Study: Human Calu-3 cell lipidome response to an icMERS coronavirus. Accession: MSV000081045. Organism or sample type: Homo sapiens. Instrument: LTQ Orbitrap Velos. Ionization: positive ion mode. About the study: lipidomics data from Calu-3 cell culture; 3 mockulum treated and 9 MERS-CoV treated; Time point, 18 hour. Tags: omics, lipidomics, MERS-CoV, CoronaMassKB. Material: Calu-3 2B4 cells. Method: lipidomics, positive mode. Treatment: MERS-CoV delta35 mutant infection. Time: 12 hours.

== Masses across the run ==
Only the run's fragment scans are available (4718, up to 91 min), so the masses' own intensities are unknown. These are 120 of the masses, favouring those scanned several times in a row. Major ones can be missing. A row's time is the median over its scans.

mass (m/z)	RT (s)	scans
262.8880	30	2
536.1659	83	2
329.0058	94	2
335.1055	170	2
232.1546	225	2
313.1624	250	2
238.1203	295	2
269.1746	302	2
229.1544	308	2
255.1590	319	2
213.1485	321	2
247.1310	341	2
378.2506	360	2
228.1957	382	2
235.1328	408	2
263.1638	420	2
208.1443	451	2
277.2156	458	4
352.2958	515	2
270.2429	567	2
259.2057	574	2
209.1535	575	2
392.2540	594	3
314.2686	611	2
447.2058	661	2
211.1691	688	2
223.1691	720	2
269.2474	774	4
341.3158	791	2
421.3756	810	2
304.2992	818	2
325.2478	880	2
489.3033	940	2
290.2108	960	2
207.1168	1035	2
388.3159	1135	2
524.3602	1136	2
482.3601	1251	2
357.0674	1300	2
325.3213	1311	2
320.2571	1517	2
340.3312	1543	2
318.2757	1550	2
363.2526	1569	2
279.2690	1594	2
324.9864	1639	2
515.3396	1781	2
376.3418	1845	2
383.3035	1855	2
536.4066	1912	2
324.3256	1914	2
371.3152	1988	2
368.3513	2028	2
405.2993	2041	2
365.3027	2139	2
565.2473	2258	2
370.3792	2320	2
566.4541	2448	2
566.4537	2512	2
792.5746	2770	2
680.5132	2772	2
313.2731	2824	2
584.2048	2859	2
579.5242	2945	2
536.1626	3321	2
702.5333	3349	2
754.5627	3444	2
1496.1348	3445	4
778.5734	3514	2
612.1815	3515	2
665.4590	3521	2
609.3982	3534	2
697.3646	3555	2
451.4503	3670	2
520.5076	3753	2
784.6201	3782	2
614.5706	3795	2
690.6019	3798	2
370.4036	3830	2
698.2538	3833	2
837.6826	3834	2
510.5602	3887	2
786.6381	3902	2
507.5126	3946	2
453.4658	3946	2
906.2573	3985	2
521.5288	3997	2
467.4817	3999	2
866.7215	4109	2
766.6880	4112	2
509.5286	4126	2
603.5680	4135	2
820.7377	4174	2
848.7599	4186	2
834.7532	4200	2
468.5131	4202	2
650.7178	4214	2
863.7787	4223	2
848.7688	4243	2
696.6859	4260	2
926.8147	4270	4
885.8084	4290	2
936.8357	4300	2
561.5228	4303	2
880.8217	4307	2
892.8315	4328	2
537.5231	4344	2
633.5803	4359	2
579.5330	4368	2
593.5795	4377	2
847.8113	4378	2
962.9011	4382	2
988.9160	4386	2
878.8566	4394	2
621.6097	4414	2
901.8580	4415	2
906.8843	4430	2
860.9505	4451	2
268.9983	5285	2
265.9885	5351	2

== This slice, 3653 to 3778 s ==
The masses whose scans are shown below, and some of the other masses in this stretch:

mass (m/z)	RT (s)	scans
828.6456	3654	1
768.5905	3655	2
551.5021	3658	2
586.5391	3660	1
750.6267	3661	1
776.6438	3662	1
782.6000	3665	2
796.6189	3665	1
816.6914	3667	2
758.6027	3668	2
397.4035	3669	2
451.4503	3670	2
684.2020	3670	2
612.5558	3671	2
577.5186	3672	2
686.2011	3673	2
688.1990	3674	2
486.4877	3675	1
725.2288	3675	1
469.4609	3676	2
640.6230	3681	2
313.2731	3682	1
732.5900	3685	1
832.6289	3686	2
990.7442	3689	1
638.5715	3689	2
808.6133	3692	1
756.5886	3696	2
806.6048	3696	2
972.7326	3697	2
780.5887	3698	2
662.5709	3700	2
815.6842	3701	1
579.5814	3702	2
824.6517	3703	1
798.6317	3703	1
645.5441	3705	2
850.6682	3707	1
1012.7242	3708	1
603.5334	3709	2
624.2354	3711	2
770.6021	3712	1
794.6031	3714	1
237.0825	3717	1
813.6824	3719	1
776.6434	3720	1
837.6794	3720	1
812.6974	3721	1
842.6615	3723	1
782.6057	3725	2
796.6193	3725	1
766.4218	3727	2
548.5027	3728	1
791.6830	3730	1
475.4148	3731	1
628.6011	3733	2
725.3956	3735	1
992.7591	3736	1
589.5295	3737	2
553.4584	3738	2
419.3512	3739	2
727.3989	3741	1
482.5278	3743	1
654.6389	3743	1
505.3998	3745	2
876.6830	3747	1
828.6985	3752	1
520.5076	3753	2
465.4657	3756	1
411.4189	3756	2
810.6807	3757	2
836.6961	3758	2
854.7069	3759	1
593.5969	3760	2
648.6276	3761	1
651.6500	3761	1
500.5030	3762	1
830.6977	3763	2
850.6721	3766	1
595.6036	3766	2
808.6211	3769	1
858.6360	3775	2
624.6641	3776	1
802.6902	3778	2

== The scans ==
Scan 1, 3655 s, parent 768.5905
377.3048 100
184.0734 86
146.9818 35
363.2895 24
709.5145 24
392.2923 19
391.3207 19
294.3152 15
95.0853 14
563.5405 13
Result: Best ion formula, uncertain: C44H83NO7P+. A better scan would help confirm this.
Assigned peaks:
  95.0853: C7H11+
  184.0734: C5H15NO4P+
  294.3152: C20H40N+
  363.2895: C23H39O3+
  377.3048: C24H41O3+
  391.3207: C25H43O3+
  392.2923: C20H43NO4P+
  563.5405: C37H71O3+
  709.5145: C41H74O7P+ loss of C3H9N

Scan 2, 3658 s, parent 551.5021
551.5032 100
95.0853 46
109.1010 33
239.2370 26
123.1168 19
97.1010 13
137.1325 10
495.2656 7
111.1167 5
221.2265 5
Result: Composition C35H67O4+; not identified further. Likely class: Glycerolipids.
Assigned peaks:
  95.0853: C7H11+
  97.1010: C7H13+
  109.1010: C8H13+
  111.1167: C8H15+
  123.1168: C9H15+
  137.1325: C10H17+
  221.2265: C16H29+
  239.2370: C16H31O+
  551.5032: precursor

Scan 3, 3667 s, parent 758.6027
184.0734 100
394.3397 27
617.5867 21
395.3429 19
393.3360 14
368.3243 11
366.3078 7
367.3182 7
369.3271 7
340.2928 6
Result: Best ion formula, uncertain: C43H85NO7P+. Likely class: Glycerophospholipids.
Assigned peaks:
  184.0734: C5H15NO4P+
  393.3360: C25H45O3+
  617.5867: C41H77O3+ loss of C2H8NO4P

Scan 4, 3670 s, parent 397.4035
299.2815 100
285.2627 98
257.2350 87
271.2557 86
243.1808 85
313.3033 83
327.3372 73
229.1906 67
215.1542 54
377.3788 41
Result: Best ion formula, uncertain: C26H53O2+. Some main peaks are unassigned, so the spectrum may be mixed.

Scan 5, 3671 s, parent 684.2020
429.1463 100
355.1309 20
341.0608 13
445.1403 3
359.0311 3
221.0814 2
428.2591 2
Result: Reads as siloxane background ion. A better scan would help confirm this.

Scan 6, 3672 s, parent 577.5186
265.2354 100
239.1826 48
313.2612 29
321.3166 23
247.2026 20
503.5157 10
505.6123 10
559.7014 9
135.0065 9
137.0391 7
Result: Composition C37H69O4+; not identified further. A better scan would help confirm this.

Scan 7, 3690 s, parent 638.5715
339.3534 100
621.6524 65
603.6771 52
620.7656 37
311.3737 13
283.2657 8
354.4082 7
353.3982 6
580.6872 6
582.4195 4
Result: Best ion formula, uncertain: C39H76NO5+. Some main peaks are unassigned, so the spectrum may be mixed.

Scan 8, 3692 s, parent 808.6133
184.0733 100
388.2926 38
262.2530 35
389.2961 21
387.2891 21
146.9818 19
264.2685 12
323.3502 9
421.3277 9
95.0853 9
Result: Small ions: 95.0853 C7H11+. No confident formula. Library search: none.

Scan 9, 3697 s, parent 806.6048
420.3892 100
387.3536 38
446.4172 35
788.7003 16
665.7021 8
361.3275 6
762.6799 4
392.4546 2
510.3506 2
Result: A weak lead: PE 42:4, C47H86NO8P, [M+H-H2O]+.

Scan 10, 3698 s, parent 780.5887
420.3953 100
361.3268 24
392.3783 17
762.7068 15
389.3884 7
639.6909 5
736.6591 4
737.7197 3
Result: Composition C45H83NO7P+; not identified further. Likely class: Glycerophospholipids. A better scan would help confirm this.

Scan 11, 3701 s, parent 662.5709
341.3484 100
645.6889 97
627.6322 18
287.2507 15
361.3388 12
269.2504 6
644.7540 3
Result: Best ion formula, uncertain: C41H76NO5+. A better scan would help confirm this. Some main peaks are unassigned, so the spectrum may be mixed.

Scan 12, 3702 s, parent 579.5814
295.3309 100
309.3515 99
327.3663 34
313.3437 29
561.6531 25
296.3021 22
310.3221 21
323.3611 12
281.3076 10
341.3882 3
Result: Best ion formula, uncertain: C37H75N2O2+. Some main peaks are unassigned, so the spectrum may be mixed.

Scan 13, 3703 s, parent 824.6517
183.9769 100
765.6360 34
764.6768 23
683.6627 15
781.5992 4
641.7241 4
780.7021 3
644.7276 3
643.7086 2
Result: Best ion formula, uncertain: C48H91NO7P+. A better scan would help confirm this.

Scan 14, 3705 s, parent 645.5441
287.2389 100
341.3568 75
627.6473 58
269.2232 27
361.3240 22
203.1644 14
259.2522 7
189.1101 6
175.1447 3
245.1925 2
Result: Composition C41H73O5+; not identified further. A better scan would help confirm this. Some main peaks are unassigned, so the spectrum may be mixed.

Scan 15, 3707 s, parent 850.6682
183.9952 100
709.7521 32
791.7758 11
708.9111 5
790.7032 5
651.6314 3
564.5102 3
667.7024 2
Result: A weak lead: PC 42:3, C50H94NO8P, [M+H-H2O]+.

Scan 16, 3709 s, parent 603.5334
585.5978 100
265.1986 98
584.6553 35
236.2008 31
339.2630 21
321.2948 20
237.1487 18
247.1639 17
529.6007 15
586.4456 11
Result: Best ion formula, uncertain: C39H71O4+. Some main peaks are unassigned, so the spectrum may be mixed.

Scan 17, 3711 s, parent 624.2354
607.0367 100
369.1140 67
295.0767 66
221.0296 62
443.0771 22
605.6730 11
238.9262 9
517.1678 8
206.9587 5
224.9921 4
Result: Reads as siloxane background ion. A better scan would help confirm this.

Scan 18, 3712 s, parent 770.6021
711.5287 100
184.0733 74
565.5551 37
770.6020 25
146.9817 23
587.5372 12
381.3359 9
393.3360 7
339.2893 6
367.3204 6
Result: Best ion formula, uncertain: C42H86NNaO7P+. Likely class: Glycerophospholipids.
Assigned peaks:
  146.9817: C2H5NaO4P+
  339.2893: C21H39O3+
  367.3204: C23H43O3+
  381.3359: C24H45O3+
  393.3360: C25H45O3+
  565.5551: C37H73O3+
  711.5287: C39H77NaO7P+ loss of C3H9N
  770.6020: precursor

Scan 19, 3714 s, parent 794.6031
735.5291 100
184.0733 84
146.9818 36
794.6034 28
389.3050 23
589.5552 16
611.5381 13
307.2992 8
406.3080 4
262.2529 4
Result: Probably PC O-38:5, C46H84NO7P, as [M+H]+.
Assigned peaks:
  184.0733: C5H15NO4P+
  262.2529: C18H32N+
  307.2992: C21H39O+
  389.3050: C25H41O3+
  406.3080: C21H45NO4P+
  589.5552: C39H73O3+
  611.5381: C41H71O3+ loss of C5H14NO4P
  735.5291: C43H76O7P+ loss of C3H9N
  794.6034: precursor

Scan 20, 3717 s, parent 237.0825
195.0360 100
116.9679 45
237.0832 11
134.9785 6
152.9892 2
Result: Reads as inorganic or metal-containing ion.

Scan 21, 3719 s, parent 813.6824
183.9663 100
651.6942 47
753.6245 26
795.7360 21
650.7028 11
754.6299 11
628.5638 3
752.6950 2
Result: Best ion formula, uncertain: C47H94N2O6P+. A better scan would help confirm this.

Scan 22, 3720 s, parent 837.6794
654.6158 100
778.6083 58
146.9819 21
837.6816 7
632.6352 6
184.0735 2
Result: Probably SM 42:1;O2, C47H95N2O6P, as [M+Na]+.
Assigned peaks:
  146.9819: C2H5NaO4P+
  632.6352: C42H82NO2+
  778.6083: C44H86NNaO6P+ loss of C3H9N
  837.6816: precursor

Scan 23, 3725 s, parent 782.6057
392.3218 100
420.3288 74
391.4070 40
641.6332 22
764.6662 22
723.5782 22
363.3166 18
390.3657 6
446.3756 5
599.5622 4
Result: Best ion formula, uncertain: C45H85NO7P+.

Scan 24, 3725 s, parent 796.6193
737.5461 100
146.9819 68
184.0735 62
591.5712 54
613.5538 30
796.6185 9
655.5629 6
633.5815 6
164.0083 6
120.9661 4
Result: Best ion formula, uncertain: C44H88NNaO7P+. Likely class: Glycerophospholipids.
Assigned peaks:
  146.9819: C2H5NaO4P+
  164.0083: C2H8NNaO4P+
  737.5461: C41H79NaO7P+ loss of C3H9N
  796.6185: precursor

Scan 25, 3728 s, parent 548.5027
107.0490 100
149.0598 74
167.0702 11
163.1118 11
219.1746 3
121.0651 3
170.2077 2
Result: Likely Irganox 1076, CCCCCCCCCCCCCCCCCCOC(=O)CCc1cc(C(C)(C)C)c(O)c(C(C)(C)C)c1 or a close isomer (C35H62O3, [M+NH4]+). Likely class: Fatty Acyls.
Assigned peaks:
  107.0490: C7H7O+
  149.0598: C9H9O2+
  163.1118: C11H15O+
  167.0702: C9H11O3+

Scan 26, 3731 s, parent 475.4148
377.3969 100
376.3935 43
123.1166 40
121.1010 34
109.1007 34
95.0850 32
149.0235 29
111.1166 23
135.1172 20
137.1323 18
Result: Best ion formula, uncertain: C31H55O3+. A better scan would help confirm this.
Assigned peaks:
  95.0850: C7H11+
  109.1007: C8H13+
  111.1166: C8H15+
  121.1010: C9H13+
  123.1166: C9H15+
  135.1172: C10H15+
  137.1323: C10H17+

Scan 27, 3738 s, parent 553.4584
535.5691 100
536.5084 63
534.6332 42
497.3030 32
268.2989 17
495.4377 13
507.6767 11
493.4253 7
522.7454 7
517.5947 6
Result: Composition C35H62NaO3+; not identified further. This ion alone may not settle the call.

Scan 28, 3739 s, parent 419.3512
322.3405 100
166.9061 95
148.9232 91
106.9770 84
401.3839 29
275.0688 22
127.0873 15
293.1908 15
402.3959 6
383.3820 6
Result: Composition C27H47O3+; not identified further. A better scan would help confirm this. Some main peaks are unassigned, so the spectrum may be mixed.

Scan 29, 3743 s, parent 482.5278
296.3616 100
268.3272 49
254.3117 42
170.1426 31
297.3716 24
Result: Best ion formula, uncertain: C32H68NO+. A better scan would help confirm this.

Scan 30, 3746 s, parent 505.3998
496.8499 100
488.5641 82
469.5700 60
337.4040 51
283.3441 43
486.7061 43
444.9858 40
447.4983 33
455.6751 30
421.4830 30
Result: Best ion formula, uncertain: C30H53N2O4+. A better scan would help confirm this.

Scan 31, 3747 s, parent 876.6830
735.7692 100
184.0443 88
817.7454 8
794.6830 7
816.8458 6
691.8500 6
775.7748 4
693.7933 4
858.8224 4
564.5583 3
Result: Best ion formula, uncertain: C52H95NO7P+. A better scan would help confirm this.

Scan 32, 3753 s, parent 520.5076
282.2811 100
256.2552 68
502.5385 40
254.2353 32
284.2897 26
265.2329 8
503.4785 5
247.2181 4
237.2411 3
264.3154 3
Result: Best ion formula, uncertain: C34H66NO2+. Some main peaks are unassigned, so the spectrum may be mixed.

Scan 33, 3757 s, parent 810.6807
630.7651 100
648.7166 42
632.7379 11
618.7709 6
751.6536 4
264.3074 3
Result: Composition C48H92NO8+; not identified further. A better scan would help confirm this. Some main peaks are unassigned, so the spectrum may be mixed.

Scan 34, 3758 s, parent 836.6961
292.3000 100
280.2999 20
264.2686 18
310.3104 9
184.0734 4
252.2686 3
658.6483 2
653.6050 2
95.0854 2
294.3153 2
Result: A weak lead: HexCer 44:3;O2, C50H93NO8, [M+H]+.
Assigned peaks:
  264.2686: C18H34N+
  280.2999: C19H38N+
  292.3000: C20H38N+
  310.3104: C20H40NO+

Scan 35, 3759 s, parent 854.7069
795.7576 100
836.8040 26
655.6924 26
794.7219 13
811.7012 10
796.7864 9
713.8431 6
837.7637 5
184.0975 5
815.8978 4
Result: Best ion formula, uncertain: C50H96NO9+. This ion alone may not settle the call.

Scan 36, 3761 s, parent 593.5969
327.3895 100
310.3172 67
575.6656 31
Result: Best ion formula, uncertain: C38H77N2O2+. Some main peaks are unassigned, so the spectrum may be mixed.

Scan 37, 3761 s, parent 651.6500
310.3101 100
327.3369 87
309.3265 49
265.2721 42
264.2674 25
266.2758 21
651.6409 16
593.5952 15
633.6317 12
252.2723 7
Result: Reads as inorganic or metal-containing ion. A better scan would help confirm this.

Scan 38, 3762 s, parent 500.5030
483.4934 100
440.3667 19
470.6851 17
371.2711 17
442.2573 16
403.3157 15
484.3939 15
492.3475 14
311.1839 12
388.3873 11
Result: Best ion formula, uncertain: C31H66NO3+. A better scan would help confirm this. Some main peaks are unassigned, so the spectrum may be mixed.

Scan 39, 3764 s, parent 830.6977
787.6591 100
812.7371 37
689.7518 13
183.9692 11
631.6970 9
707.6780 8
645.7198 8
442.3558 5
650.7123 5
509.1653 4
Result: Composition C48H97NO7P+; not identified further. Likely class: Glycerophospholipids. A better scan would help confirm this.
Assigned peaks:
  787.6591: C46H92O7P+ loss of C2H5N

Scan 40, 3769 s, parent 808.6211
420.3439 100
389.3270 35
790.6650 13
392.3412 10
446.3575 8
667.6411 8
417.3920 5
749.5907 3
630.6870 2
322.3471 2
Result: Best ion formula, uncertain: C47H87NO7P+. A better scan would help confirm this.

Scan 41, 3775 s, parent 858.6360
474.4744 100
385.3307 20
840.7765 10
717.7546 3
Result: Composition C51H89NO7P+; not identified further. A better scan would help confirm this.

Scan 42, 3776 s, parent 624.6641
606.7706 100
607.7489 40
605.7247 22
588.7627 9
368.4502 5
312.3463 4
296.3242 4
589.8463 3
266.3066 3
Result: Reads as inorganic or metal-containing ion.

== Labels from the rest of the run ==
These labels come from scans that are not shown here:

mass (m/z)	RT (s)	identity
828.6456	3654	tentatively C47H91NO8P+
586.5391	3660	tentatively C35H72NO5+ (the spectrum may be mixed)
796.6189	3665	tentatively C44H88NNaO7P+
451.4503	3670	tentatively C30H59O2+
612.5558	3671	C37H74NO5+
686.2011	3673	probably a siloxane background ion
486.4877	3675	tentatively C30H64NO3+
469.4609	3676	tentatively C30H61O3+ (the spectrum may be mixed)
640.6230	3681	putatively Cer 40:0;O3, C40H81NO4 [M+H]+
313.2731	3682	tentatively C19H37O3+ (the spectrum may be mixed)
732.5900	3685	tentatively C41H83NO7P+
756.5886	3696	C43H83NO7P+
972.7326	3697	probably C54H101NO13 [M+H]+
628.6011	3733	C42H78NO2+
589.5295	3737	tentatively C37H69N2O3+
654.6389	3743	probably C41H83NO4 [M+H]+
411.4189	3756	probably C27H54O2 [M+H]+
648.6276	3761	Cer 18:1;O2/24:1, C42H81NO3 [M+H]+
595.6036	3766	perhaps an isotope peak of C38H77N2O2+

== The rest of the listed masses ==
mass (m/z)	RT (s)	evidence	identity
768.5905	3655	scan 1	tentatively C44H83NO7P+
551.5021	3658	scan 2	C35H67O4+
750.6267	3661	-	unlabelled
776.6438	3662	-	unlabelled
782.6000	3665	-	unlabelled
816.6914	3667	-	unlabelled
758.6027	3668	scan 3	tentatively C43H85NO7P+
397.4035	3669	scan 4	tentatively C26H53O2+ (the spectrum may be mixed)
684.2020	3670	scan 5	probably a siloxane background ion
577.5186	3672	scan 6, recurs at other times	probably C37H69O4+ (perhaps background, or a peak's tail)
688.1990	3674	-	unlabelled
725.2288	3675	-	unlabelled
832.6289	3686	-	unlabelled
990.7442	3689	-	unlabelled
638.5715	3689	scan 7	tentatively C39H76NO5+ (the spectrum may be mixed)
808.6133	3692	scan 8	unlabelled
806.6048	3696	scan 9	tentatively PE 42:4, C47H86NO8P [M+H-H2O]+
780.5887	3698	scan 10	probably C45H83NO7P+
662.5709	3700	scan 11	tentatively C41H76NO5+ (the spectrum may be mixed)
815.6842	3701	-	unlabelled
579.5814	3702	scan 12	tentatively C37H75N2O2+ (the spectrum may be mixed)
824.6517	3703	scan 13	tentatively C48H91NO7P+
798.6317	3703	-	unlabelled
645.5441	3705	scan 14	probably C41H73O5+ (the spectrum may be mixed)
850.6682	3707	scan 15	tentatively PC 42:3, C50H94NO8P [M+H-H2O]+
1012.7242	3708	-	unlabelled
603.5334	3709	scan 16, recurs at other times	tentatively C39H71O4+ (the spectrum may be mixed) (perhaps background, or a peak's tail)
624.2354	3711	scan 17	probably a siloxane background ion
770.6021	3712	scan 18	tentatively C42H86NNaO7P+
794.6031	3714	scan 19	likely PC O-38:5, C46H84NO7P [M+H]+
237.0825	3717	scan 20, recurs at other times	probably an inorganic or metal-containing ion (perhaps background, or a peak's tail)
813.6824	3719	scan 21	tentatively C47H94N2O6P+
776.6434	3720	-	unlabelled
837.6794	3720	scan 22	likely SM 42:1;O2, C47H95N2O6P [M+Na]+
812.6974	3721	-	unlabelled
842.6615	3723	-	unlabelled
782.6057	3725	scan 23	tentatively C45H85NO7P+
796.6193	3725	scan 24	tentatively C44H88NNaO7P+
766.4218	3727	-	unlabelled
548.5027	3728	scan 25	likely Irganox 1076 or an isomer, C35H62O3 [M+NH4]+, usually a lab contaminant
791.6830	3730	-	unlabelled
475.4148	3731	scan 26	tentatively C31H55O3+
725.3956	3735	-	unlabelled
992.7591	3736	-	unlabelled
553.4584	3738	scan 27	probably C35H62NaO3+
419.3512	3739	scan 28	probably C27H47O3+ (the spectrum may be mixed)
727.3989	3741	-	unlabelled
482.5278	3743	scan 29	tentatively C32H68NO+
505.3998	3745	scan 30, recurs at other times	tentatively C30H53N2O4+ (perhaps background, or a peak's tail)
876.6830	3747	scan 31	tentatively C52H95NO7P+
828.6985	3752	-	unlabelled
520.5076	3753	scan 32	tentatively C34H66NO2+ (the spectrum may be mixed)
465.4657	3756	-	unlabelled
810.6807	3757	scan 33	probably C48H92NO8+ (the spectrum may be mixed)
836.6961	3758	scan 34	tentatively HexCer 44:3;O2, C50H93NO8 [M+H]+
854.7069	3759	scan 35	tentatively C50H96NO9+
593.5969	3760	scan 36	tentatively C38H77N2O2+ (the spectrum may be mixed)
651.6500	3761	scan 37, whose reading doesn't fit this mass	unlabelled
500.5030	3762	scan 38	tentatively C31H66NO3+ (the spectrum may be mixed)
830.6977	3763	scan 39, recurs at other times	probably C48H97NO7P+ (perhaps background, or a peak's tail)
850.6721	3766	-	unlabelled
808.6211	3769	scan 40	tentatively C47H87NO7P+
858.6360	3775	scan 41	probably C51H89NO7P+
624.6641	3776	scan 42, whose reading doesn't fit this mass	unlabelled
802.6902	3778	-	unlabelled